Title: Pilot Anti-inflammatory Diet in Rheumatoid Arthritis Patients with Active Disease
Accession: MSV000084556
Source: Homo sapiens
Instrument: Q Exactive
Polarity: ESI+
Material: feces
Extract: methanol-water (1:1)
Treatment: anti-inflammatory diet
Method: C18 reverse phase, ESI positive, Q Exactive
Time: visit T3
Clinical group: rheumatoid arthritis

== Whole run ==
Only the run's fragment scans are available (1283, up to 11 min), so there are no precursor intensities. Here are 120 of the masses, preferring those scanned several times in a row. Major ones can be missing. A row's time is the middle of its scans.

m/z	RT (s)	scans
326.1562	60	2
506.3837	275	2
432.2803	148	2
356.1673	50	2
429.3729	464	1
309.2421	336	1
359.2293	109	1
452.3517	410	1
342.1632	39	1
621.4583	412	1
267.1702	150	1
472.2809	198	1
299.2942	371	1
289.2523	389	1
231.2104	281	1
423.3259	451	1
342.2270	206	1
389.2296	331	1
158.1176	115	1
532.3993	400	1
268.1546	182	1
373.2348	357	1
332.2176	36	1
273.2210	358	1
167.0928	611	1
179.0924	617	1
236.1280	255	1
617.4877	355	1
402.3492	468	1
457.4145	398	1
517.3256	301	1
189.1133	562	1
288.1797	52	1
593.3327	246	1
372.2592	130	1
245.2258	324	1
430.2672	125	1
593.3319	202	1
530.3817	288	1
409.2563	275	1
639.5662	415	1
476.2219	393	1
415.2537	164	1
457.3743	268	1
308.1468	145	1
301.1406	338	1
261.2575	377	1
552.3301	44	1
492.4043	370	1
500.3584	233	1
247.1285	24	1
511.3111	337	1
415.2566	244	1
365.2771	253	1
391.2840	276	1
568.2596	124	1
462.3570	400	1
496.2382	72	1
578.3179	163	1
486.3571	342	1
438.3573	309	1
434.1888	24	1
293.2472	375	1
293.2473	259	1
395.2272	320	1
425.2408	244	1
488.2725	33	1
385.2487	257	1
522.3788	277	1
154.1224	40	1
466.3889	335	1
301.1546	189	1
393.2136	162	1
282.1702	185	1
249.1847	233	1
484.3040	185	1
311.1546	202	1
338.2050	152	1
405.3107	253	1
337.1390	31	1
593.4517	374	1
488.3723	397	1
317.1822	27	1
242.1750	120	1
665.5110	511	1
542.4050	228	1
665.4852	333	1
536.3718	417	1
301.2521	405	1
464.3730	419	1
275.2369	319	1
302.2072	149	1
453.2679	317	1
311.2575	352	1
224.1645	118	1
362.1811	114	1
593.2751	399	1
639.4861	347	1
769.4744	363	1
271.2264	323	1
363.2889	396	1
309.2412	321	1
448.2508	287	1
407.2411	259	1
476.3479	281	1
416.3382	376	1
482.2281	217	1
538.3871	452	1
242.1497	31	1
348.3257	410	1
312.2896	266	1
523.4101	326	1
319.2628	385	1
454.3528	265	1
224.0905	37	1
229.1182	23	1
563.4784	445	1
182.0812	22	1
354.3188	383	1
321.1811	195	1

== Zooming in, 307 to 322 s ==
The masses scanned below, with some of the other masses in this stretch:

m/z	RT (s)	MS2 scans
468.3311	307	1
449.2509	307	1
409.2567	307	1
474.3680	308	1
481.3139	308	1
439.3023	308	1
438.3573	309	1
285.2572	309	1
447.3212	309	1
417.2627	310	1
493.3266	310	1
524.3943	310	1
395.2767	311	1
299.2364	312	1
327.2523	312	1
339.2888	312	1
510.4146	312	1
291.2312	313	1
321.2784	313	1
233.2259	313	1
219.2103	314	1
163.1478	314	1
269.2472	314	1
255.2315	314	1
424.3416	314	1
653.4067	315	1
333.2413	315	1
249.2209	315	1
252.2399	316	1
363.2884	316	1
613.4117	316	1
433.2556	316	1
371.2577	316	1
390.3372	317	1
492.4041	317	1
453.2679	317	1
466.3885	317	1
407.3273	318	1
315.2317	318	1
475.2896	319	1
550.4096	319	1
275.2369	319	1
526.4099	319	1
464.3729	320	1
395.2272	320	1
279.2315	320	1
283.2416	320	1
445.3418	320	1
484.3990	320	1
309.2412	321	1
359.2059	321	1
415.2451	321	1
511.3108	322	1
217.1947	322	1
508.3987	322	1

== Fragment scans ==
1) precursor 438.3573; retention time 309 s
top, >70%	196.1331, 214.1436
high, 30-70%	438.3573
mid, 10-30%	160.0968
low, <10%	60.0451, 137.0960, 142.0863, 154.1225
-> Ion formula probably C26H48NO4+.
Peaks: 438.3573 C26H48NO4+ precursor; 214.1436 C11H20NO3+; 196.1331 C11H18NO2+; 160.0968 C7H14NO3+; 154.1225 C9H16NO+; 142.0863 C7H12NO2+

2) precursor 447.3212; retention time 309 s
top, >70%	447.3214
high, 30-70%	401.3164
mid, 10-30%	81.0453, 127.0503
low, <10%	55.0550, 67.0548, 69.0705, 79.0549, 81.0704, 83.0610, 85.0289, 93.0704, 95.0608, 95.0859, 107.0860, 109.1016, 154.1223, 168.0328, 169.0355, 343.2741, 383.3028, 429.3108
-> Ion formula C26H43N2O4+; adduct and structure open.
Peaks: 447.3214 C26H43N2O4+ precursor; 429.3108 C26H41N2O3+ loss of H2O; 401.3164 C25H41N2O2+ loss of CH2O2; 343.2741 C22H35N2O+; 127.0503 C5H7N2O2+; 109.1016 C8H13+; 95.0859 C7H11+; 85.0289 C4H5O2+; 83.0610 C4H7N2+; 81.0704 C6H9+; 81.0453 C4H5N2+; 69.0705 C5H9+; 67.0548 C5H7+; 55.0550 C4H7+

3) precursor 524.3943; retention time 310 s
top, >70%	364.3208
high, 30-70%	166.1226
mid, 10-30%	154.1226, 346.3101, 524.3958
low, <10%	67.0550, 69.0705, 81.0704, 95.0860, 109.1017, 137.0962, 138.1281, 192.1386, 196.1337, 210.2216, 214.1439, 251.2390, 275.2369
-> Ion formula C30H54NO6+; adduct and structure open.
Peaks: 524.3958 C30H54NO6+ precursor; 364.3208 C23H42NO2+; 346.3101 C23H40NO+; 192.1386 C12H18NO+; 166.1226 C10H16NO+; 154.1226 C9H16NO+; 138.1281 C9H16N+; 95.0860 C7H11+

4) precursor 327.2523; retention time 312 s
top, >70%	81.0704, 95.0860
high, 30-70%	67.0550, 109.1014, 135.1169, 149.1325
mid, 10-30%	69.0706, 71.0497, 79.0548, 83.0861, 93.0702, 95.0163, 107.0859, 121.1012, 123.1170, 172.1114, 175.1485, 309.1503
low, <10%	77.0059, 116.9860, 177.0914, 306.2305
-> Likely formula C19H34O4 ([M+H]+, ion C19H35O4+). Likely class: Fatty Acyls.
Peaks: 177.0914 C11H13O2+; 175.1485 C13H19+; 149.1325 C11H17+; 135.1169 C10H15+; 123.1170 C9H15+; 121.1012 C9H13+; 109.1014 C8H13+; 107.0859 C8H11+; 95.0860 C7H11+; 93.0702 C7H9+; 83.0861 C6H11+; 81.0704 C6H9+; 79.0548 C6H7+; 71.0497 C4H7O+; 69.0706 C5H9+; 67.0550 C5H7+

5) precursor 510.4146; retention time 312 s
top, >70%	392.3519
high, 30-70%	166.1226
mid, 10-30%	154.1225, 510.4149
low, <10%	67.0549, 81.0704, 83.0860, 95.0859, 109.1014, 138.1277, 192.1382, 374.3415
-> Ion formula C30H56NO5+; adduct and structure open.
Peaks: 510.4149 C30H56NO5+ precursor; 392.3519 C25H46NO2+; 374.3415 C25H44NO+; 192.1382 C12H18NO+; 166.1226 C10H16NO+; 154.1225 C9H16NO+; 138.1277 C9H16N+; 95.0859 C7H11+

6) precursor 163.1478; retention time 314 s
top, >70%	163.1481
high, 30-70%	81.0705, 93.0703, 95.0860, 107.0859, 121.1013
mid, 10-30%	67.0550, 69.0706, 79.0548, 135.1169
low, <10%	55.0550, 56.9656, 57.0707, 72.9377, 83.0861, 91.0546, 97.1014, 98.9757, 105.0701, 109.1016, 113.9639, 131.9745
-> Ion formula C12H19+; adduct and structure open.
Peaks: 163.1481 C12H19+ precursor; 135.1169 C10H15+ loss of C2H4; 121.1013 C9H13+ loss of C3H6; 107.0859 C8H11+ loss of C4H8; 95.0860 C7H11+ loss of C5H8; 93.0703 C7H9+ loss of C5H10; 91.0546 C7H7+ loss of C5H12; 83.0861 C6H11+ loss of C6H8; 81.0705 C6H9+ loss of C6H10; 79.0548 C6H7+ loss of C6H12; 69.0706 C5H9+ loss of C7H10; 67.0550 C5H7+ loss of C7H12; 55.0550 C4H7+

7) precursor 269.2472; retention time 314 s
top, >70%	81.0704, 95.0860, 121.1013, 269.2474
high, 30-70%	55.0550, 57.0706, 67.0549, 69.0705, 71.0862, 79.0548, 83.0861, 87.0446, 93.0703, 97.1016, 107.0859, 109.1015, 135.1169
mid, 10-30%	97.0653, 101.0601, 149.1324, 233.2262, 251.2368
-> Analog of FA 16:1; mass difference +14.0157, +CH2. (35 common, 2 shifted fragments) That gives C17H32O2 ([M+H]+). Probably one more CH2 (methylated form or homolog); the site is not known. The formula is firmer than the structure.
Peaks: 269.2474 C17H33O2+ precursor; 251.2368 C17H31O+ loss of H2O; 233.2262 C17H29+ loss of 2 H2O; 135.1169 C10H15+; 121.1013 C9H13+; 109.1015 C8H13+; 107.0859 C8H11+; 97.1016 C7H13+; 97.0653 C6H9O+; 95.0860 C7H11+; 93.0703 C7H9+; 83.0861 C6H11+; 81.0704 C6H9+; 79.0548 C6H7+; 71.0862 C5H11+; 69.0705 C5H9+; 67.0549 C5H7+; 57.0706 C4H9+; 55.0550 C4H7+

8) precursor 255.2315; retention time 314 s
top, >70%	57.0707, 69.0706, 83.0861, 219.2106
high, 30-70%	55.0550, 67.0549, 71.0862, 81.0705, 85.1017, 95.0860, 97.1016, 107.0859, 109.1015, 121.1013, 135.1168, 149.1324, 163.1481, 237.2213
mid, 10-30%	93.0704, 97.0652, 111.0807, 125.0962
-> Ion formula C16H31O2+; adduct and structure open.
Peaks: 237.2213 C16H29O+ loss of H2O; 219.2106 C16H27+ loss of 2 H2O; 135.1168 C10H15+; 125.0962 C8H13O+; 121.1013 C9H13+; 111.0807 C7H11O+; 109.1015 C8H13+; 107.0859 C8H11+; 97.1016 C7H13+; 97.0652 C6H9O+; 95.0860 C7H11+; 93.0704 C7H9+; 85.1017 C6H13+; 83.0861 C6H11+; 81.0705 C6H9+; 71.0862 C5H11+; 69.0706 C5H9+; 67.0549 C5H7+; 57.0707 C4H9+; 55.0550 C4H7+

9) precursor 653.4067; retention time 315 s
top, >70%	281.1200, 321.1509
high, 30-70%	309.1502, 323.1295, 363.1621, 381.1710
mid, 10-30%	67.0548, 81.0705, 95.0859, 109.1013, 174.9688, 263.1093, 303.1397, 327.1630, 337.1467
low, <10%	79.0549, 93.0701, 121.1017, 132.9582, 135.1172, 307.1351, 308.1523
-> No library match. No confident formula. Low-mass fragments fit 135.1172 C10H15+, 121.1017 C9H13+, 109.1013 C8H13+, 95.0859 C7H11+, 93.0701 C7H9+, 81.0705 C6H9+, 79.0549 C6H7+, 67.0548 C5H7+.

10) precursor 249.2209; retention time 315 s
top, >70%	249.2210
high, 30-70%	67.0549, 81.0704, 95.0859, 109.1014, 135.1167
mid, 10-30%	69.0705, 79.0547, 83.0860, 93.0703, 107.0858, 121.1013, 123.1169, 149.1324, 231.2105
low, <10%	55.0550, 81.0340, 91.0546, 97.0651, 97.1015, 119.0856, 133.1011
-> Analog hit: FA 16:1 | [M+H-H2O]+ | delta +12.0000 | +C. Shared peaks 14, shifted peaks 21. That gives C17H29O+.
Peaks: 249.2210 C17H29O+ precursor; 231.2105 C17H27+ loss of H2O; 149.1324 C11H17+; 135.1167 C10H15+; 133.1011 C10H13+; 123.1169 C9H15+; 121.1013 C9H13+; 119.0856 C9H11+; 109.1014 C8H13+; 107.0858 C8H11+; 97.1015 C7H13+; 97.0651 C6H9O+; 95.0859 C7H11+; 93.0703 C7H9+; 91.0546 C7H7+; 83.0860 C6H11+; 81.0704 C6H9+; 79.0547 C6H7+; 69.0705 C5H9+; 67.0549 C5H7+; 55.0550 C4H7+

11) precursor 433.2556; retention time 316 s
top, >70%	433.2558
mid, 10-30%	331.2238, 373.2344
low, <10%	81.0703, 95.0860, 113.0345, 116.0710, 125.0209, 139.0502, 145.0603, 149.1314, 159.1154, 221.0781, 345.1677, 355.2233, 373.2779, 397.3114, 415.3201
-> Likely formula C23H38O6 ([M+Na]+, ion C23H38NaO6+).
Peaks: 433.2558 C23H38NaO6+ precursor; 373.2344 C21H34NaO4+ loss of C2H4O2; 345.1677 C18H26NaO5+ loss of C5H12O; 331.2238 C19H32NaO3+; 221.0781 C10H14NaO4+; 125.0209 C4H6NaO3+; 95.0860 C7H11+; 81.0703 C6H9+

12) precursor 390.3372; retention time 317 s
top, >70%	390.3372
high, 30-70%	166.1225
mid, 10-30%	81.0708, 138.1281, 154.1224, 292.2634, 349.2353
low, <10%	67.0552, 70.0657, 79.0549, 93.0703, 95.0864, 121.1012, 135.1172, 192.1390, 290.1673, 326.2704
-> Ion formula C25H44NO2+; adduct and structure open.
Peaks: 390.3372 C25H44NO2+ precursor; 292.2634 C19H34NO+ loss of C6H10O; 192.1390 C12H18NO+; 166.1225 C10H16NO+; 154.1224 C9H16NO+; 138.1281 C9H16N+; 135.1172 C10H15+; 121.1012 C9H13+; 95.0864 C7H11+; 93.0703 C7H9+; 81.0708 C6H9+; 79.0549 C6H7+; 70.0657 C4H8N+; 67.0552 C5H7+

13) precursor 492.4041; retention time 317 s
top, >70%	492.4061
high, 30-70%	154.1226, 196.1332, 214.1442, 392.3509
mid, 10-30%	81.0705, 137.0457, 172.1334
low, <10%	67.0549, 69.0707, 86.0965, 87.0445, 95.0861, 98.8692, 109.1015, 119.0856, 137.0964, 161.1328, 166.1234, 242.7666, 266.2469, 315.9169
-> Ion formula probably C30H54NO4+.
Peaks: 492.4061 C30H54NO4+ precursor; 214.1442 C11H20NO3+; 196.1332 C11H18NO2+; 172.1334 C9H18NO2+; 166.1234 C10H16NO+; 161.1328 C12H17+; 154.1226 C9H16NO+; 137.0964 C9H13O+; 119.0856 C9H11+; 109.1015 C8H13+; 95.0861 C7H11+; 87.0445 C4H7O2+; 86.0965 C5H12N+; 81.0705 C6H9+; 69.0707 C5H9+; 67.0549 C5H7+

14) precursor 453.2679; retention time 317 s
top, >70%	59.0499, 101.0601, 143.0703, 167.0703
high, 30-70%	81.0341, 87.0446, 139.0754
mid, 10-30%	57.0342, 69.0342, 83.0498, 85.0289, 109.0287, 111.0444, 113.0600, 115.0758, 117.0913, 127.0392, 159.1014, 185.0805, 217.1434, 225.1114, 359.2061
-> Likely formula C21H40O10 ([M+H]+, ion C21H41O10+).
Peaks: 359.2061 C18H31O7+; 225.1114 C12H17O4+; 217.1434 C11H21O4+; 185.0805 C9H13O4+; 167.0703 C9H11O3+; 159.1014 C8H15O3+; 143.0703 C7H11O3+; 139.0754 C8H11O2+; 127.0392 C6H7O3+; 117.0913 C6H13O2+; 115.0758 C6H11O2+; 113.0600 C6H9O2+; 111.0444 C6H7O2+; 109.0287 C6H5O2+; 101.0601 C5H9O2+; 87.0446 C4H7O2+; 85.0289 C4H5O2+; 83.0498 C5H7O+; 81.0341 C5H5O+; 69.0342 C4H5O+; 59.0499 C3H7O+; 57.0342 C3H5O+

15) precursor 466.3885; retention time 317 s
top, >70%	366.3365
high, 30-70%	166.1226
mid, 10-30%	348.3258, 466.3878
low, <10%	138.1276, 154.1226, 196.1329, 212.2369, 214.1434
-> Ion formula C28H52NO4+; adduct and structure open.
Peaks: 466.3878 C28H52NO4+ precursor; 366.3365 C23H44NO2+; 348.3258 C23H42NO+; 166.1226 C10H16NO+; 154.1226 C9H16NO+; 138.1276 C9H16N+

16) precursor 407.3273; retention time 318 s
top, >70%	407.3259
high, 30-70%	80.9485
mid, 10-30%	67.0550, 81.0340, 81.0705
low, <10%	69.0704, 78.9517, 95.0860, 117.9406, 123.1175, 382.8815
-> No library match. No confident formula. Low-mass fragments fit 123.1175 C9H15+, 95.0860 C7H11+, 81.0705 C6H9+, 81.0340 C5H5O+, 69.0704 C5H9+.

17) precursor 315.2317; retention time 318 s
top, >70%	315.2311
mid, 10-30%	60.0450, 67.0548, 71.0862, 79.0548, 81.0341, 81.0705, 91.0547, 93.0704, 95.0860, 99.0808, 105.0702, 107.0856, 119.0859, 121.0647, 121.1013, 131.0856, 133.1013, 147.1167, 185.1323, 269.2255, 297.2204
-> Ion formula C21H31O2+; adduct and structure open.
Peaks: 315.2311 C21H31O2+ precursor; 185.1323 C14H17+; 147.1167 C11H15+; 133.1013 C10H13+; 131.0856 C10H11+; 121.1013 C9H13+; 121.0647 C8H9O+; 119.0859 C9H11+; 107.0856 C8H11+; 105.0702 C8H9+; 99.0808 C6H11O+; 95.0860 C7H11+; 93.0704 C7H9+; 91.0547 C7H7+; 81.0705 C6H9+; 81.0341 C5H5O+; 79.0548 C6H7+; 71.0862 C5H11+; 67.0548 C5H7+

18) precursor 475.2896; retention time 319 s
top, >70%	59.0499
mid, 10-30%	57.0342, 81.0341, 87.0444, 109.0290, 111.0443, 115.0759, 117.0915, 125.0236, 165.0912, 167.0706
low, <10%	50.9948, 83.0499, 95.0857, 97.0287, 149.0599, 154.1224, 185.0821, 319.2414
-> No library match. No confident formula. Low-mass fragments fit 167.0706 C9H11O3+, 125.0236 C6H5O3+, 117.0915 C6H13O2+, 115.0759 C6H11O2+, 111.0443 C6H7O2+, 109.0290 C6H5O2+, 97.0287 C5H5O2+, 95.0857 C7H11+, 87.0444 C4H7O2+, 81.0341 C5H5O+.

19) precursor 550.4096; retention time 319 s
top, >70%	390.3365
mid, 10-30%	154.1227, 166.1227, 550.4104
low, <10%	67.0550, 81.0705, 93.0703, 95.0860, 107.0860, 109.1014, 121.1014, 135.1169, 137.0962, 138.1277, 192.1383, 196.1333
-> Ion formula C32H56NO6+; adduct and structure open.
Peaks: 550.4104 C32H56NO6+ precursor; 390.3365 C25H44NO2+; 192.1383 C12H18NO+; 166.1227 C10H16NO+; 154.1227 C9H16NO+; 138.1277 C9H16N+; 135.1169 C10H15+; 121.1014 C9H13+; 95.0860 C7H11+; 81.0705 C6H9+; 67.0550 C5H7+

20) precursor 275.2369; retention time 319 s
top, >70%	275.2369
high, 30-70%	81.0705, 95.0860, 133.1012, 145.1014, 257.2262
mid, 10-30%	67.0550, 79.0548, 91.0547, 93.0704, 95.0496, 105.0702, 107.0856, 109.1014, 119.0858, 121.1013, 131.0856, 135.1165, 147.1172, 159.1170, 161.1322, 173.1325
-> Ion formula C19H31O+; adduct and structure open.
Peaks: 275.2369 C19H31O+ precursor; 257.2262 C19H29+ loss of H2O; 173.1325 C13H17+; 161.1322 C12H17+; 159.1170 C12H15+; 147.1172 C11H15+; 145.1014 C11H13+; 135.1165 C10H15+; 133.1012 C10H13+; 131.0856 C10H11+; 121.1013 C9H13+; 119.0858 C9H11+; 109.1014 C8H13+; 107.0856 C8H11+; 105.0702 C8H9+; 95.0860 C7H11+; 95.0496 C6H7O+; 93.0704 C7H9+; 91.0547 C7H7+; 81.0705 C6H9+; 79.0548 C6H7+; 67.0550 C5H7+

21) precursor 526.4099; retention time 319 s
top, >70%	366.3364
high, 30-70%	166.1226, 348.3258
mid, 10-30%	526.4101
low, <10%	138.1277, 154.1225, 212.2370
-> Ion formula probably C30H56NO6+.
Peaks: 526.4101 C30H56NO6+ precursor; 366.3364 C23H44NO2+; 348.3258 C23H42NO+; 166.1226 C10H16NO+; 154.1225 C9H16NO+; 138.1277 C9H16N+

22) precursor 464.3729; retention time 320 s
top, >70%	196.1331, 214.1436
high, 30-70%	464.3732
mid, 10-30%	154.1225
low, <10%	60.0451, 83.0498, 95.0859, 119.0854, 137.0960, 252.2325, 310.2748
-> Ion formula probably C28H50NO4+.
Peaks: 464.3732 C28H50NO4+ precursor; 214.1436 C11H20NO3+; 196.1331 C11H18NO2+; 154.1225 C9H16NO+; 95.0859 C7H11+

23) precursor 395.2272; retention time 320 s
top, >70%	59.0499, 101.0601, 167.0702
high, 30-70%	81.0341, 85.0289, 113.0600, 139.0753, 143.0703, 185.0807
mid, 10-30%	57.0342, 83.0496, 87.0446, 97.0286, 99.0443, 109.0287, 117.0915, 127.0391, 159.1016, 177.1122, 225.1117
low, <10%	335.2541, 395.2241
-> Ion formula probably C18H35O9+.
Peaks: 395.2241 C18H35O9+ precursor; 185.0807 C9H13O4+; 177.1122 C8H17O4+; 167.0702 C9H11O3+; 159.1016 C8H15O3+; 143.0703 C7H11O3+; 139.0753 C8H11O2+; 127.0391 C6H7O3+; 117.0915 C6H13O2+; 113.0600 C6H9O2+; 109.0287 C6H5O2+; 101.0601 C5H9O2+; 99.0443 C5H7O2+; 97.0286 C5H5O2+; 87.0446 C4H7O2+; 85.0289 C4H5O2+; 83.0496 C5H7O+; 81.0341 C5H5O+; 59.0499 C3H7O+; 57.0342 C3H5O+

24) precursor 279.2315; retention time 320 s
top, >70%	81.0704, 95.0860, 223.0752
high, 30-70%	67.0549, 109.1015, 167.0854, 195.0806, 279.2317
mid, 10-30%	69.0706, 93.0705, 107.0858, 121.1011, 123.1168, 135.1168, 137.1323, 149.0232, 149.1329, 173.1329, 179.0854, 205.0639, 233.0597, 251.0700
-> Ion formula C18H31O2+; adduct and structure open.
Peaks: 279.2317 C18H31O2+ precursor; 149.1329 C11H17+; 137.1323 C10H17+; 135.1168 C10H15+; 123.1168 C9H15+; 121.1011 C9H13+; 109.1015 C8H13+; 107.0858 C8H11+; 95.0860 C7H11+; 93.0705 C7H9+; 81.0704 C6H9+; 69.0706 C5H9+; 67.0549 C5H7+

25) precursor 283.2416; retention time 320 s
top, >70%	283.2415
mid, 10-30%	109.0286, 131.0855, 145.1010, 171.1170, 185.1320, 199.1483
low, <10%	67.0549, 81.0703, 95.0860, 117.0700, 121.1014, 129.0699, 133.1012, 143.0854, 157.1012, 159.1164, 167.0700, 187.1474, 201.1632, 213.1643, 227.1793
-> Ion formula C21H31+; adduct and structure open.
Peaks: 283.2415 C21H31+ precursor; 227.1793 C17H23+ loss of C4H8; 213.1643 C16H21+ loss of C5H10; 201.1632 C15H21+ loss of C6H10; 199.1483 C15H19+ loss of C6H12; 187.1474 C14H19+ loss of C7H12; 185.1320 C14H17+ loss of C7H14; 171.1170 C13H15+; 159.1164 C12H15+; 157.1012 C12H13+; 145.1010 C11H13+; 143.0854 C11H11+; 133.1012 C10H13+; 131.0855 C10H11+; 129.0699 C10H9+; 121.1014 C9H13+; 117.0700 C9H9+; 95.0860 C7H11+; 81.0703 C6H9+; 67.0549 C5H7+

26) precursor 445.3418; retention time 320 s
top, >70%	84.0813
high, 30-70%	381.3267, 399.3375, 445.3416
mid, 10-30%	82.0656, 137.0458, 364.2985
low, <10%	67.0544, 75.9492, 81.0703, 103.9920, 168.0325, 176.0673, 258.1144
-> Ion formula C27H45N2O3+; adduct and structure open.
Peaks: 445.3416 C27H45N2O3+ precursor; 399.3375 C26H43N2O+ loss of CH2O2; 381.3267 C26H41N2+ loss of CH2O2 + H2O; 364.2985 C23H40O3+•; 84.0813 C5H10N+; 82.0656 C5H8N+; 81.0703 C6H9+

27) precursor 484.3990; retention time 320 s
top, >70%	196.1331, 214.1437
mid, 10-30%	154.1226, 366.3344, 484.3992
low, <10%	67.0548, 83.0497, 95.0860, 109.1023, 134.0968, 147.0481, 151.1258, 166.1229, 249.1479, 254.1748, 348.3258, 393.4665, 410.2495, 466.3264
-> Ion formula probably C28H54NO5+.
Peaks: 484.3992 C28H54NO5+ precursor; 348.3258 C23H42NO+; 254.1748 C14H24NO3+; 214.1437 C11H20NO3+; 196.1331 C11H18NO2+; 166.1229 C10H16NO+; 154.1226 C9H16NO+; 83.0497 C5H7O+

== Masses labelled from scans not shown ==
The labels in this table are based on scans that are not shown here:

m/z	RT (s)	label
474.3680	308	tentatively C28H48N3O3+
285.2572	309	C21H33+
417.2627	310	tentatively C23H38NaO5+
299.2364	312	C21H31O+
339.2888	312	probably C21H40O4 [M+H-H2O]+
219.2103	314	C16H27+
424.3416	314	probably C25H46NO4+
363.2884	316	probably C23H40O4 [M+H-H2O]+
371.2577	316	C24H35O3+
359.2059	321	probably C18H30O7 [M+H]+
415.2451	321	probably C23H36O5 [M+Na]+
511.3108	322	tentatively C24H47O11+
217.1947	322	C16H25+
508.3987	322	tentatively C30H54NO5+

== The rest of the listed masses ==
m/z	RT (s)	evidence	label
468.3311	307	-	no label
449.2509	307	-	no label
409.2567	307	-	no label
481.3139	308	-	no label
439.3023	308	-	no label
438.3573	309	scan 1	tentatively C26H48NO4+
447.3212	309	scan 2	C26H43N2O4+
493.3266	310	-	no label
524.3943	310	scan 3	C30H54NO6+
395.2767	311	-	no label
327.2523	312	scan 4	probably C19H34O4 [M+H]+
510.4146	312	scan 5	C30H56NO5+
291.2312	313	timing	probably [M+H-2H2O]+ of the molecule that gives 327.2523 (C19H34O4)
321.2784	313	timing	probably [M+H-2H2O]+ of the molecule that gives 339.2888 (C21H40O4)
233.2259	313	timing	probably [M+H-2H2O]+ of the molecule that gives 269.2472 (C17H32O2)
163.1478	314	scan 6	C12H19+
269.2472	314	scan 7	probably C17H32O2 [M+H]+
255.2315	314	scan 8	C16H31O2+
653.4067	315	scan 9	no label
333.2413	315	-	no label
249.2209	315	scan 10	C17H29O+
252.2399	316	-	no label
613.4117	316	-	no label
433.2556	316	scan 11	probably C23H38O6 [M+Na]+
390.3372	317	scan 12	C25H44NO2+
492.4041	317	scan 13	tentatively C30H54NO4+
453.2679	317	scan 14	probably C21H40O10 [M+H]+
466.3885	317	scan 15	C28H52NO4+
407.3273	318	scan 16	no label
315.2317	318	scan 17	C21H31O2+
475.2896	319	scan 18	no label
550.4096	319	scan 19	C32H56NO6+
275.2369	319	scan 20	C19H31O+
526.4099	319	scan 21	tentatively C30H56NO6+
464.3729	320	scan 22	tentatively C28H50NO4+
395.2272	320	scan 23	tentatively C18H35O9+
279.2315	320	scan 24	C18H31O2+
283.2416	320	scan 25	C21H31+
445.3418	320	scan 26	C27H45N2O3+
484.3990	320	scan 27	tentatively C28H54NO5+
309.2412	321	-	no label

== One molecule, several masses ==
- At 312 s, 2 masses probably come from one molecule, C19H34O4: 327.2523 [M+H]+ and 291.2312 [M+H-2H2O]+.
- At 312 s, 2 masses probably come from one molecule, C21H40O4: 339.2888 [M+H-H2O]+ and 321.2784 [M+H-2H2O]+.
- At 314 s, 2 masses probably come from one molecule, C17H32O2: 269.2472 [M+H]+ and 233.2259 [M+H-2H2O]+.